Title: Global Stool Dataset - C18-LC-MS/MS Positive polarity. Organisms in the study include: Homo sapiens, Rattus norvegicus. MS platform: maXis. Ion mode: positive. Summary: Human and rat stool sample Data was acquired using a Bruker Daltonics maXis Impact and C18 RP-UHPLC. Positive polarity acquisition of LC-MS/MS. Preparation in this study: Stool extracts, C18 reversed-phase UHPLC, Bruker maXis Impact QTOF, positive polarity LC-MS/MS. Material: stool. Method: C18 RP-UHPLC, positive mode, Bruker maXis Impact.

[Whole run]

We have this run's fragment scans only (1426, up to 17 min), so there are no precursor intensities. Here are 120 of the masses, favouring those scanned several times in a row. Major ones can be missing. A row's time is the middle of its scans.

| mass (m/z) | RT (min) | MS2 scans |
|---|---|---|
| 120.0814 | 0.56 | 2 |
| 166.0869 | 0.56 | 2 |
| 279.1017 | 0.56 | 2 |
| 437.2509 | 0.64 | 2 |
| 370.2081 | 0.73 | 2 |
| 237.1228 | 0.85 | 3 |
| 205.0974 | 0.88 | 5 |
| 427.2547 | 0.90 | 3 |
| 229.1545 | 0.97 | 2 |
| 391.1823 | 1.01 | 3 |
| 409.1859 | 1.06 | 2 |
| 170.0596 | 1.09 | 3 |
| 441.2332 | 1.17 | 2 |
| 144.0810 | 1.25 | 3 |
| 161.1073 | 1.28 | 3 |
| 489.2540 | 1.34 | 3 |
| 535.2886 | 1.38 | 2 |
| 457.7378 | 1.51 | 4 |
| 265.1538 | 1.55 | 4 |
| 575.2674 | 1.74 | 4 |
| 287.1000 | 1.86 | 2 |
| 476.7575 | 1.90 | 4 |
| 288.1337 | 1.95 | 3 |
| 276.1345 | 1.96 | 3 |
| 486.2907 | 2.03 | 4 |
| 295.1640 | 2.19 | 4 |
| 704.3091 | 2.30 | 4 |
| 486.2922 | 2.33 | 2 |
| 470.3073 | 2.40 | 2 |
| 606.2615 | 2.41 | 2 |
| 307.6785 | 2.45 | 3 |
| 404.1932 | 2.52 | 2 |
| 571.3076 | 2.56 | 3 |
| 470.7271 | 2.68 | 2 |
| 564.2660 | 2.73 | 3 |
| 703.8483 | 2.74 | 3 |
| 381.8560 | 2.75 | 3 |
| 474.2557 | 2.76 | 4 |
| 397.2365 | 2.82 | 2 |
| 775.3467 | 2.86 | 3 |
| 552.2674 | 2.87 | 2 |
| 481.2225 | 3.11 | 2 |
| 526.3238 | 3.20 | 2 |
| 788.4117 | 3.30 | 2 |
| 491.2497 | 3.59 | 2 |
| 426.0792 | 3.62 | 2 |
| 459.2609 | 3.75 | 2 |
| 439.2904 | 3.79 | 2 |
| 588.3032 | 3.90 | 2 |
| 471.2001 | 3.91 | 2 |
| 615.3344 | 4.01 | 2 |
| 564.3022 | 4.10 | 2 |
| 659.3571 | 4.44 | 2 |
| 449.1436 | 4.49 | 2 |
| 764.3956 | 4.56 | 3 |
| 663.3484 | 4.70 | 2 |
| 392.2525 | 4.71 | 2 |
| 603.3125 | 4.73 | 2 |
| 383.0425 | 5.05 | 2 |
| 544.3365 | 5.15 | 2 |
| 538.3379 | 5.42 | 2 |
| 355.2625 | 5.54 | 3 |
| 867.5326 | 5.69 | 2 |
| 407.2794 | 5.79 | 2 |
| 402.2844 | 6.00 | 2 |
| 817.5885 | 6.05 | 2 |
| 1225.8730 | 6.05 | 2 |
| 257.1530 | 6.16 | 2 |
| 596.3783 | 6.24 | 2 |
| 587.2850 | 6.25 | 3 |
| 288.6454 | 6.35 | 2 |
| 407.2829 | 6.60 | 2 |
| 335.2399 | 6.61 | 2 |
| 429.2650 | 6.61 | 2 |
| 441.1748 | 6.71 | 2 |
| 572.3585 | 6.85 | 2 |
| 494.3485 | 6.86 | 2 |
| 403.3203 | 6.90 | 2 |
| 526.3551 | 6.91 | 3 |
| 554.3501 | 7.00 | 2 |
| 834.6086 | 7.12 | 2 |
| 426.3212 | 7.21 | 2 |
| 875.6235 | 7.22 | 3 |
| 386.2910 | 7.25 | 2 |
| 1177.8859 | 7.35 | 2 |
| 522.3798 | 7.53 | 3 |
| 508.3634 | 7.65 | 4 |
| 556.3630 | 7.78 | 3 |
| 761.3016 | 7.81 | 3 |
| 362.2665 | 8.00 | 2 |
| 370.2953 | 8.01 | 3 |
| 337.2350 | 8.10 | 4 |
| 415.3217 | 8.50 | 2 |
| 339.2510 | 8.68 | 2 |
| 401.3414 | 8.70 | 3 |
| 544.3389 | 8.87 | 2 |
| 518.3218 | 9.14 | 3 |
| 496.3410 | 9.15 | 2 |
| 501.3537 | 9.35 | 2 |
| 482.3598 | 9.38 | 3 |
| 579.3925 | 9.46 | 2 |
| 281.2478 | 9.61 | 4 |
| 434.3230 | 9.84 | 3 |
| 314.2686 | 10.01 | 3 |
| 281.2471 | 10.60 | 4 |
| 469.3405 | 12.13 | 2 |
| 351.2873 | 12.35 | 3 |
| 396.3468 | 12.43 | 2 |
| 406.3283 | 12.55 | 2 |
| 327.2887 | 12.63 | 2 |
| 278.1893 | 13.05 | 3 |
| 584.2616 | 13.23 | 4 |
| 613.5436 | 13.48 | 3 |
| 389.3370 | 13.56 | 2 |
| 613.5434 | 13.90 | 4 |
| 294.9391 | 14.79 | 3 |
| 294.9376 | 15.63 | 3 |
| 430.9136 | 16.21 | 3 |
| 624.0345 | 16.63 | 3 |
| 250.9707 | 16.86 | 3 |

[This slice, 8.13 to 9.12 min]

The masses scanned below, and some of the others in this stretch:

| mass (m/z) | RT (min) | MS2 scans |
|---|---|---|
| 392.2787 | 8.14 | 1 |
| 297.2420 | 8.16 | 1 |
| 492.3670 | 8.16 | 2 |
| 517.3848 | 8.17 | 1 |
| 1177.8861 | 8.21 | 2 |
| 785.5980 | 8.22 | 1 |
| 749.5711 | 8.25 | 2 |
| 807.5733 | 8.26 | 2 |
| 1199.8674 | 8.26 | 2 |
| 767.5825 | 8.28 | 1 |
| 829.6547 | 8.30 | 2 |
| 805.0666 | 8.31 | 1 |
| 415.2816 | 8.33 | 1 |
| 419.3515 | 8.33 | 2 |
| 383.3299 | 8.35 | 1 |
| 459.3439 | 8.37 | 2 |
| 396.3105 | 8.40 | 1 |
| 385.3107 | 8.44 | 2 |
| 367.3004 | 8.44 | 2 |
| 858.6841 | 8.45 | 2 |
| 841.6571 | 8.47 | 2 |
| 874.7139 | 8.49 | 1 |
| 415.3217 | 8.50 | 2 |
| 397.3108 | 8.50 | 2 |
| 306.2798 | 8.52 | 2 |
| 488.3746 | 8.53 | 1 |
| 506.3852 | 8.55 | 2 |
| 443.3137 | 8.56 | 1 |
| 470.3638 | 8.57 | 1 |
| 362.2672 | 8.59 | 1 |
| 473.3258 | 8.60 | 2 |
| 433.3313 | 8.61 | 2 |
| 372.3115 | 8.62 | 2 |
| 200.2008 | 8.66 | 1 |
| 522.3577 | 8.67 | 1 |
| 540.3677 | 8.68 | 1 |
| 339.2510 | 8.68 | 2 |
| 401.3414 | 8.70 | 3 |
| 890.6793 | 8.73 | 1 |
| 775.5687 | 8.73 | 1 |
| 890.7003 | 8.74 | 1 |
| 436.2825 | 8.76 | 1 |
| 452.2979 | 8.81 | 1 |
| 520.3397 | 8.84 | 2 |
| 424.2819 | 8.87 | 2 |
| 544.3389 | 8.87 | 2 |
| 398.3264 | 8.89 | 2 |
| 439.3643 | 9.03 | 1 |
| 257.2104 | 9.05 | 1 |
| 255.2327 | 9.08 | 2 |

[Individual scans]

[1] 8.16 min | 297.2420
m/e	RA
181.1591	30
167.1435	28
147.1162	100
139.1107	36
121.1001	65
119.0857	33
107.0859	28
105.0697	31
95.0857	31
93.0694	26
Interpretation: The ion is C18H33O3+.
Annotated peaks: m/z 181.1591 C12H21O+ | m/z 167.1435 C11H19O+ | m/z 147.1162 C11H15+ | m/z 139.1107 C9H15O+ | m/z 121.1001 C9H13+ | m/z 119.0857 C9H11+ | m/z 107.0859 C8H11+ | m/z 105.0697 C8H9+ | m/z 95.0857 C7H11+ | m/z 93.0694 C7H9+

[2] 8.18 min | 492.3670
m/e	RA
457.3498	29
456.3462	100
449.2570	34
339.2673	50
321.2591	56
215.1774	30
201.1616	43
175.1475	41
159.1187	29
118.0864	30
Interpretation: The ion is C29H50NO5+. This scan alone may not settle the call. Much of the strong signal is not assigned to this ion.

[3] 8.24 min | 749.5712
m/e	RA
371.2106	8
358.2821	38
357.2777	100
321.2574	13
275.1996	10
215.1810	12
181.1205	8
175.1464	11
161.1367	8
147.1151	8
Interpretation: Ion formula probably C48H77O6+. This scan alone may not settle the call.
Annotated peaks: m/z 357.2777 C24H37O2+ | m/z 321.2574 C24H33+ | m/z 275.1996 C18H27O2+

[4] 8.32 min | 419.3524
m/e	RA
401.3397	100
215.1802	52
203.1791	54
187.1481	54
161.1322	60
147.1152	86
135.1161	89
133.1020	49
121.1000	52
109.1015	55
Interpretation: The ion is C27H47O3+. Likely class: Steroids and steroid derivatives.
Annotated peaks: m/z 401.3397 C27H45O2+ (H2O lost) | m/z 215.1802 C16H23+ | m/z 203.1791 C15H23+ | m/z 187.1481 C14H19+ | m/z 161.1322 C12H17+ | m/z 135.1161 C10H15+ | m/z 133.1020 C10H13+ | m/z 121.1000 C9H13+ | m/z 109.1015 C8H13+

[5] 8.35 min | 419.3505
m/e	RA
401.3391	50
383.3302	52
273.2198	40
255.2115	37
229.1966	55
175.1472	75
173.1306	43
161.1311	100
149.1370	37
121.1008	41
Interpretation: The ion is C27H47O3+.
Annotated peaks: m/z 401.3391 C27H45O2+ (H2O lost) | m/z 383.3302 C27H43O+ (2 H2O lost) | m/z 273.2198 C19H29O+ | m/z 175.1472 C13H19+ | m/z 161.1311 C12H17+ | m/z 121.1008 C9H13+
Chance of each structure for C27H46O3 [M+H]+: 24,26-dihydroxycholesterol, CC(CO)C(O)CCC(C)C1CCC2C3CC=C4CC(O)CCC4(C)C3CCC12C (0.05) | Dihydroxycholesterol, CC(CCCC(C)C1CCC2C3CC=C4CC(O)CCC4(C)C3CCC12C)C(O)O (0.05) | other (0.90)

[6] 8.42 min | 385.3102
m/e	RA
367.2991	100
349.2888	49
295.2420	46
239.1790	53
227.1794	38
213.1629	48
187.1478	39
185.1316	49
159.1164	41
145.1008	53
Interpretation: The ion is C26H41O2+. This scan alone may not settle the call.
Annotated peaks: m/z 367.2991 C26H39O+ (H2O lost) | m/z 349.2888 C26H37+ (2 H2O lost) | m/z 295.2420 C22H31+ (C4H10O2 lost) | m/z 239.1790 C18H23+ | m/z 227.1794 C17H23+ | m/z 213.1629 C16H21+ | m/z 187.1478 C14H19+ | m/z 185.1316 C14H17+ | m/z 159.1164 C12H15+ | m/z 145.1008 C11H13+

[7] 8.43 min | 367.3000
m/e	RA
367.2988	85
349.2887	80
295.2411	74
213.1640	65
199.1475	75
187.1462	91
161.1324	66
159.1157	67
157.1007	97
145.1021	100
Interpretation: The ion is C26H39O+. Likely class: Steroids and steroid derivatives.
Annotated peaks: m/z 367.2988 C26H39O+ (precursor) | m/z 349.2887 C26H37+ (H2O lost) | m/z 295.2411 C22H31+ (C4H8O lost) | m/z 213.1640 C16H21+ | m/z 199.1475 C15H19+ | m/z 161.1324 C12H17+ | m/z 159.1157 C12H15+ | m/z 157.1007 C12H13+

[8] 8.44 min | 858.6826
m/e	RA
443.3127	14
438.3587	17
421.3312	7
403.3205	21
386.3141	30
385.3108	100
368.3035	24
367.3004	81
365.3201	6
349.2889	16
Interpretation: Ion formula probably C52H92NO8+. Another ion of the same compound would help confirm this.
Annotated peaks: m/z 443.3127 C28H43O4+ | m/z 438.3587 C26H48NO4+ | m/z 421.3312 C26H45O4+ | m/z 403.3205 C26H43O3+ | m/z 385.3108 C26H41O2+ | m/z 367.3004 C26H39O+ | m/z 365.3201 C27H41+ | m/z 349.2889 C26H37+

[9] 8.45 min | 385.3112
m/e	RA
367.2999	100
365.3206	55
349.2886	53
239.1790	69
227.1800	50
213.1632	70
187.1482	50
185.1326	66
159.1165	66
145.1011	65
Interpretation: The ion is C26H41O2+. Likely class: Steroids and steroid derivatives.
Annotated peaks: m/z 367.2999 C26H39O+ (H2O lost) | m/z 349.2886 C26H37+ (2 H2O lost) | m/z 239.1790 C18H23+ | m/z 227.1800 C17H23+ | m/z 213.1632 C16H21+ | m/z 187.1482 C14H19+ | m/z 185.1326 C14H17+ | m/z 159.1165 C12H15+ | m/z 145.1011 C11H13+

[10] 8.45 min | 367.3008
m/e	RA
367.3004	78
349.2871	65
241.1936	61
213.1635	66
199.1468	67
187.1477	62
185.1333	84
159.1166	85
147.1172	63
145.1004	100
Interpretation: Ion formula probably C26H39O+.
Annotated peaks: m/z 367.3004 C26H39O+ (precursor) | m/z 349.2871 C26H37+ (H2O lost) | m/z 241.1936 C18H25+ | m/z 213.1635 C16H21+ | m/z 199.1468 C15H19+ | m/z 187.1477 C14H19+ | m/z 185.1333 C14H17+ | m/z 159.1166 C12H15+ | m/z 147.1172 C11H15+ | m/z 145.1004 C11H13+

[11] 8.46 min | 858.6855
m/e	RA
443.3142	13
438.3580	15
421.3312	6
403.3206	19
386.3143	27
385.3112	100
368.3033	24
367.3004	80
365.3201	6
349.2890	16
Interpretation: Ion formula probably C52H92NO8+. Another ion of the same compound would help confirm this.
Annotated peaks: m/z 443.3142 C28H43O4+ | m/z 438.3580 C26H48NO4+ | m/z 421.3312 C26H45O4+ | m/z 403.3206 C26H43O3+ | m/z 385.3112 C26H41O2+ | m/z 367.3004 C26H39O+ | m/z 365.3201 C27H41+ | m/z 349.2890 C26H37+

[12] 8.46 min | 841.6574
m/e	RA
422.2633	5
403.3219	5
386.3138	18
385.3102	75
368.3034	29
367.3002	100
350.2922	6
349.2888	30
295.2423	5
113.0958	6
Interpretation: Ion formula probably C52H89O8+.
Annotated peaks: m/z 403.3219 C26H43O3+ | m/z 385.3102 C26H41O2+ | m/z 367.3002 C26H39O+ | m/z 349.2888 C26H37+ | m/z 295.2423 C22H31+ | m/z 113.0958 C7H13O+

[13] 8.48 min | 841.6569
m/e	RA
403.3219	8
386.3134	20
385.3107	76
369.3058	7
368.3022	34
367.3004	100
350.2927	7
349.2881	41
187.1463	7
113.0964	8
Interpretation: Ion formula probably C52H89O8+. Likely class: Steroids and steroid derivatives.
Annotated peaks: m/z 403.3219 C26H43O3+ | m/z 385.3107 C26H41O2+ | m/z 367.3004 C26H39O+ | m/z 349.2881 C26H37+ | m/z 113.0964 C7H13O+

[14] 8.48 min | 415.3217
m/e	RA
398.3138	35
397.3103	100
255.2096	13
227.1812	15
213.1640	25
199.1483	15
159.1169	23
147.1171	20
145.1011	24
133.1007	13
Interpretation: C27H46O5, seen as [M+H-2H2O]+. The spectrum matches trihydroxycholestanoic acid, CC(CCCC(C)C1CCC2C3C(O)CC4CC(O)CCC4(C)C3CC(O)C12C)C(=O)O (MSI level 2). A positional isomer or stereoisomer could give the same spectrum.
Annotated peaks: m/z 397.3103 C27H41O2+ (H2O lost) | m/z 255.2096 C19H27+ | m/z 213.1640 C16H21+ | m/z 199.1483 C15H19+ | m/z 159.1169 C12H15+ | m/z 147.1171 C11H15+ | m/z 145.1011 C11H13+ | m/z 133.1007 C10H13+

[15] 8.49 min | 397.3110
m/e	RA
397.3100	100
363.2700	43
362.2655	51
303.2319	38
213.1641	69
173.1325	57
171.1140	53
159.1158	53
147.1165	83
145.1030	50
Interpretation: The ion is C27H41O2+.
Annotated peaks: m/z 363.2700 C26H35O+ | m/z 303.2319 C20H31O2+ (C7H10 lost) | m/z 213.1641 C16H21+ | m/z 173.1325 C13H17+ | m/z 159.1158 C12H15+ | m/z 147.1165 C11H15+
Chance of each structure for C27H42O3 [M+H-H2O]+: diosgenin, CC1CCC2(OC1)OC1CC3C4CC=C5CC(O)CCC5(C)C4CCC3(C)C1C2C (0.11) | other (0.89)

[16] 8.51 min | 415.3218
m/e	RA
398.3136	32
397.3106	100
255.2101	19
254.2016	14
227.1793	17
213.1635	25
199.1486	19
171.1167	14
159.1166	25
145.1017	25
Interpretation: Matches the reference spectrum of trihydroxycholestanoic acid. Formula C27H46O5, ion [M+H-2H2O]+, structure CC(CCCC(C)C1CCC2C3C(O)CC4CC(O)CCC4(C)C3CC(O)C12C)C(=O)O.
Annotated peaks: m/z 397.3106 C27H41O2+ (H2O lost) | m/z 255.2101 C19H27+ | m/z 254.2016 C19H26+• | m/z 227.1793 C17H23+ | m/z 213.1635 C16H21+ | m/z 199.1486 C15H19+ | m/z 171.1167 C13H15+ | m/z 159.1166 C12H15+ | m/z 145.1017 C11H13+

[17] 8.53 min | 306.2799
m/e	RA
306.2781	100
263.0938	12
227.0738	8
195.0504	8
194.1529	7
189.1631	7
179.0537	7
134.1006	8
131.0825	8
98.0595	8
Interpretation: Ion formula probably C20H36NO+. This scan alone may not settle the call.

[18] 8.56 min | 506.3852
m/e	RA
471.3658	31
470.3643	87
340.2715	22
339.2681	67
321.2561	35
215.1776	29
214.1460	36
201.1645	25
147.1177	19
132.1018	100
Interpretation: Likely leucinodeoxycholic acid, CC(C)CC(NC(=O)CCC(C)C1CCC2C3CCC4CC(O)CCC4(C)C3CC(O)C12C)C(=O)O or a close isomer (C30H51NO5, [M+H]+). Likely class: Steroids and steroid derivatives.
Annotated peaks: m/z 470.3643 C30H48NO3+ (2 H2O lost) | m/z 215.1776 C16H23+ | m/z 201.1645 C15H21+ | m/z 147.1177 C11H15+ | m/z 132.1018 C6H14NO2+

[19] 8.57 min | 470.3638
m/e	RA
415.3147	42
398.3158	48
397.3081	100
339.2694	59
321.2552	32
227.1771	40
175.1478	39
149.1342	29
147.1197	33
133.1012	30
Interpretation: Ion formula probably C30H48NO3+. Much of the strong signal is not assigned to this ion.

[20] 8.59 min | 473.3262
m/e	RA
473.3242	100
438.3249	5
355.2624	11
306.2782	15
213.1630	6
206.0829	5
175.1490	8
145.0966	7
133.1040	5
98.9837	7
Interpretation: Small ions: 145.0966 C6H13N2O2+. Formula: undetermined. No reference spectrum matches.

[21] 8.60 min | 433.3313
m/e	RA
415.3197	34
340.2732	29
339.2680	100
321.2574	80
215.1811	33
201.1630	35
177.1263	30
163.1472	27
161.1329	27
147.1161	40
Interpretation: The ion is C27H45O4+.
Annotated peaks: m/z 415.3197 C27H43O3+ (H2O lost) | m/z 339.2680 C24H35O+ | m/z 321.2574 C24H33+ | m/z 201.1630 C15H21+ | m/z 177.1263 C12H17O+ | m/z 163.1472 C12H19+ | m/z 161.1329 C12H17+ | m/z 147.1161 C11H15+

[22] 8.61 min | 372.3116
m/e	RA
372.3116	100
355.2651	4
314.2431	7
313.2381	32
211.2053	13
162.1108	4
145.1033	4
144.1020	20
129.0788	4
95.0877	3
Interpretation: The ion is C21H42NO4+. Likely class: Fatty Acyls.
Annotated peaks: m/z 372.3116 C21H42NO4+ (precursor) | m/z 313.2381 C18H33O4+ (C3H9N lost) | m/z 211.2053 C14H27O+ | m/z 144.1020 C7H14NO2+

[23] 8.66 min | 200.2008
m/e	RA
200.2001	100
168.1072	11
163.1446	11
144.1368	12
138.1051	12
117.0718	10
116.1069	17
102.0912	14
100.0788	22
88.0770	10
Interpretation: Likely formula C12H25NO ([M+H]+, ion C12H26NO+).

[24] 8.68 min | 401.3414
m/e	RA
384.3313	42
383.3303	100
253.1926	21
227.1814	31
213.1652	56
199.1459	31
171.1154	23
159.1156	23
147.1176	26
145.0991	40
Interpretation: Likely 5beta-cholestane-3alpha,7alpha,12alpha,26-tetrol, CC(CO)CCCC(C)C1CCC2C3C(O)CC4CC(O)CCC4(C)C3CC(O)C12C or a close isomer (C27H48O4, [M+H-2H2O]+).

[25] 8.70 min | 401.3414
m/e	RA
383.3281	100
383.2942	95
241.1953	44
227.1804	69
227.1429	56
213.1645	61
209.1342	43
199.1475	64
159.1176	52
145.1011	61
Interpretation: Likely 5beta-cholestane-3alpha,7alpha,12alpha,26-tetrol, CC(CO)CCCC(C)C1CCC2C3C(O)CC4CC(O)CCC4(C)C3CC(O)C12C or a close isomer (C27H48O4, [M+H-2H2O]+). Likely class: Steroids and steroid derivatives.
Annotated peaks: m/z 383.3281 C27H43O+ (H2O lost) | m/z 241.1953 C18H25+ | m/z 227.1804 C17H23+ | m/z 213.1645 C16H21+ | m/z 199.1475 C15H19+ | m/z 159.1176 C12H15+ | m/z 145.1011 C11H13+

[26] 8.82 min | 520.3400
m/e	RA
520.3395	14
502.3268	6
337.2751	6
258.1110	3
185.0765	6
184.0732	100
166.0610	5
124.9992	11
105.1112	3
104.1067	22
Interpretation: Lipid: LPC 18:2 (C26H50NO7P, [M+H]+).
Annotated peaks: m/z 520.3395 C26H51NO7P+ (precursor) | m/z 502.3268 C26H49NO6P+ (H2O lost) | m/z 184.0732 C5H15NO4P+ | m/z 124.9992 C2H6O4P+ | m/z 104.1067 C5H14NO+

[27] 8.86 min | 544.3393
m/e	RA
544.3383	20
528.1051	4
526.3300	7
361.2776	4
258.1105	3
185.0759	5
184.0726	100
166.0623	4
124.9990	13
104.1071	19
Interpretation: Fragments are those of a lysophosphatidylcholine. Mass fits LPC 20:4, C28H50NO7P, as [M+H]+. Double-bond position and branching are not determined.
Annotated peaks: m/z 544.3383 C28H51NO7P+ (precursor) | m/z 526.3300 C28H49NO6P+ (H2O lost) | m/z 184.0726 C5H15NO4P+ | m/z 166.0623 C5H13NO3P+ | m/z 124.9990 C2H6O4P+ | m/z 104.1071 C5H14NO+

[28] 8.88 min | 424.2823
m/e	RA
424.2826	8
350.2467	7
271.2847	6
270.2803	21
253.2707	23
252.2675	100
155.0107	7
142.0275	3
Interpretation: A weak lead: LPE O-15:1, C20H42NO6P, [M+H]+.
Annotated peaks: m/z 424.2826 C20H43NO6P+ (precursor) | m/z 350.2467 C17H37NO4P+ (C3H6O2 lost) | m/z 270.2803 C17H36NO+ | m/z 252.2675 C17H34N+ | m/z 155.0107 C3H8O5P+

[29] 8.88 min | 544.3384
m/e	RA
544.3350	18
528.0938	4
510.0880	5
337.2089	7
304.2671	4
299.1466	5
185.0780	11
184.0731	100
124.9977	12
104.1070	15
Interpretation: LPC 20:4, C28H50NO7P, [M+H]+; lysophosphatidylcholine by its class-specific fragments. Double-bond position and branching are not determined.
Annotated peaks: m/z 544.3350 C28H51NO7P+ (precursor) | m/z 184.0731 C5H15NO4P+ | m/z 104.1070 C5H14NO+

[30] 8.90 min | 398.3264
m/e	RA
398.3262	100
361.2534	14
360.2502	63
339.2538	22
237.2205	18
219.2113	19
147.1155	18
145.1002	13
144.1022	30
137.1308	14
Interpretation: Ion formula probably C23H44NO4+.

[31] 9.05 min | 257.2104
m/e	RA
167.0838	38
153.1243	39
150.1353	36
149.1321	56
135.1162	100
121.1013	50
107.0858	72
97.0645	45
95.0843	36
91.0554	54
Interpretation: Ion formula probably C15H29O3+.

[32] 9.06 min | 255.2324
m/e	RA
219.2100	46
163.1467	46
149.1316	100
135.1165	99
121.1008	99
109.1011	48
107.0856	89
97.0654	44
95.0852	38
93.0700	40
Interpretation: The ion is C16H31O2+.
Annotated peaks: m/z 219.2100 C16H27+ (2 H2O lost) | m/z 135.1165 C10H15+ | m/z 121.1008 C9H13+ | m/z 109.1011 C8H13+ | m/z 107.0856 C8H11+ | m/z 97.0654 C6H9O+ | m/z 95.0852 C7H11+ | m/z 93.0700 C7H9+

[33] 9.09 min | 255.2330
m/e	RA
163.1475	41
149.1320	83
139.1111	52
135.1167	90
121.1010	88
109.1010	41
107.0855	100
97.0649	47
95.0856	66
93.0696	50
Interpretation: The ion is C16H31O2+. Likely class: Fatty Acyls.
Annotated peaks: m/z 139.1111 C9H15O+ | m/z 135.1167 C10H15+ | m/z 121.1010 C9H13+ | m/z 109.1010 C8H13+ | m/z 107.0855 C8H11+ | m/z 97.0649 C6H9O+ | m/z 95.0856 C7H11+ | m/z 93.0696 C7H9+

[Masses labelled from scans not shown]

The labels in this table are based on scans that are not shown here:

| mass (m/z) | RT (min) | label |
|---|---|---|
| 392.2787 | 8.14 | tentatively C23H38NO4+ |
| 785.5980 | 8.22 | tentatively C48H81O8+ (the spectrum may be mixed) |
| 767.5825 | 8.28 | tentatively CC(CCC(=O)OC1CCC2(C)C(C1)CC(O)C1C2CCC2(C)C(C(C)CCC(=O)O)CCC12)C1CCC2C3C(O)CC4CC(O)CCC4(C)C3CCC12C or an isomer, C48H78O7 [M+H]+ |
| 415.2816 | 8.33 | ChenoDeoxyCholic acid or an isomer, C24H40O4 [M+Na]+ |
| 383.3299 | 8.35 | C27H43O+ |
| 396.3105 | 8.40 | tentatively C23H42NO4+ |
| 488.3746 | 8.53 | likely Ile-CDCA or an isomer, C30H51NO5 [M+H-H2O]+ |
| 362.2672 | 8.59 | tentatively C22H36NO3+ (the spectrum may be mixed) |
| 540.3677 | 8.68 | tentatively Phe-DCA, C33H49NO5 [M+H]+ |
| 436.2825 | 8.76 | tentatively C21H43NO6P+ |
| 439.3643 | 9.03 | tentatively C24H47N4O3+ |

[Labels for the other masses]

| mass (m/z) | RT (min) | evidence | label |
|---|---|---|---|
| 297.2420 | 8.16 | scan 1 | C18H33O3+ |
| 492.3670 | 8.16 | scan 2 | probably C29H50NO5+ (the spectrum may be mixed) |
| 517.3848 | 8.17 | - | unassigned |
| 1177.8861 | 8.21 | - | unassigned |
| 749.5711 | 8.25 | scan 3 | tentatively C48H77O6+ |
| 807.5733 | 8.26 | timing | probably [2M+Na]+ of the molecule that gives 415.2816 (ChenoDeoxyCholic acid or an isomer) |
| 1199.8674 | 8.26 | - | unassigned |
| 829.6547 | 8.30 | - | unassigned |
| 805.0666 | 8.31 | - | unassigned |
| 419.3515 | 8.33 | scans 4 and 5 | C27H47O3+ |
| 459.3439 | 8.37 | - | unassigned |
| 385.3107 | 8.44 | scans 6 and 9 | probably C26H41O2+ |
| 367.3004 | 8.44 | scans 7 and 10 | C26H39O+ |
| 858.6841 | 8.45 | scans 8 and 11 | tentatively C52H92NO8+ |
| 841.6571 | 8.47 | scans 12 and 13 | tentatively C52H89O8+ |
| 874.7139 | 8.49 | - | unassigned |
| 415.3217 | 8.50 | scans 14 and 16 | putatively trihydroxycholestanoic acid, C27H46O5 [M+H-2H2O]+ |
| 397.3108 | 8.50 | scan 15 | C27H41O2+ |
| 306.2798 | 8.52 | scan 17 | tentatively C20H36NO+ |
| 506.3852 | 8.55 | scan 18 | likely leucinodeoxycholic acid or an isomer, C30H51NO5 [M+H]+ |
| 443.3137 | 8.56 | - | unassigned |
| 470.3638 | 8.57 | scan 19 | tentatively C30H48NO3+ (the spectrum may be mixed) |
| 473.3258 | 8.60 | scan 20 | unassigned |
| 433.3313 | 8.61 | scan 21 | C27H45O4+ |
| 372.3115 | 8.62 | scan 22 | C21H42NO4+ |
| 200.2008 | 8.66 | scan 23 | probably C12H25NO [M+H]+ |
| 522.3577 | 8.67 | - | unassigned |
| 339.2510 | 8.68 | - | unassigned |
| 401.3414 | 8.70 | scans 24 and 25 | likely 5beta-cholestane-3alpha,7alpha,12alpha,26-tetrol or an isomer, C27H48O4 [M+H-2H2O]+ |
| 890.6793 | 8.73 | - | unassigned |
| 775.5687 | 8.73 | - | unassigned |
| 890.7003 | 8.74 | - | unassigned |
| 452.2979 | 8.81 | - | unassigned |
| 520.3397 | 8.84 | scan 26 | LPC 18:2, C26H50NO7P [M+H]+ |
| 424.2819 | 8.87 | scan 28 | tentatively LPE O-15:1, C20H42NO6P [M+H]+ |
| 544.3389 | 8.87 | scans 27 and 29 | LPC 20:4, C28H50NO7P [M+H]+ |
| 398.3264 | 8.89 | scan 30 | tentatively C23H44NO4+ |
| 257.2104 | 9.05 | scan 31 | tentatively C15H29O3+ |
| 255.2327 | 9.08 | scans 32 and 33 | C16H31O2+ |

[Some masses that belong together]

- At 8.33 min, 2 masses probably come from one molecule, ChenoDeoxyCholic acid or an isomer (C24H40O4): 415.2816 [M+Na]+ and 807.5733 [2M+Na]+.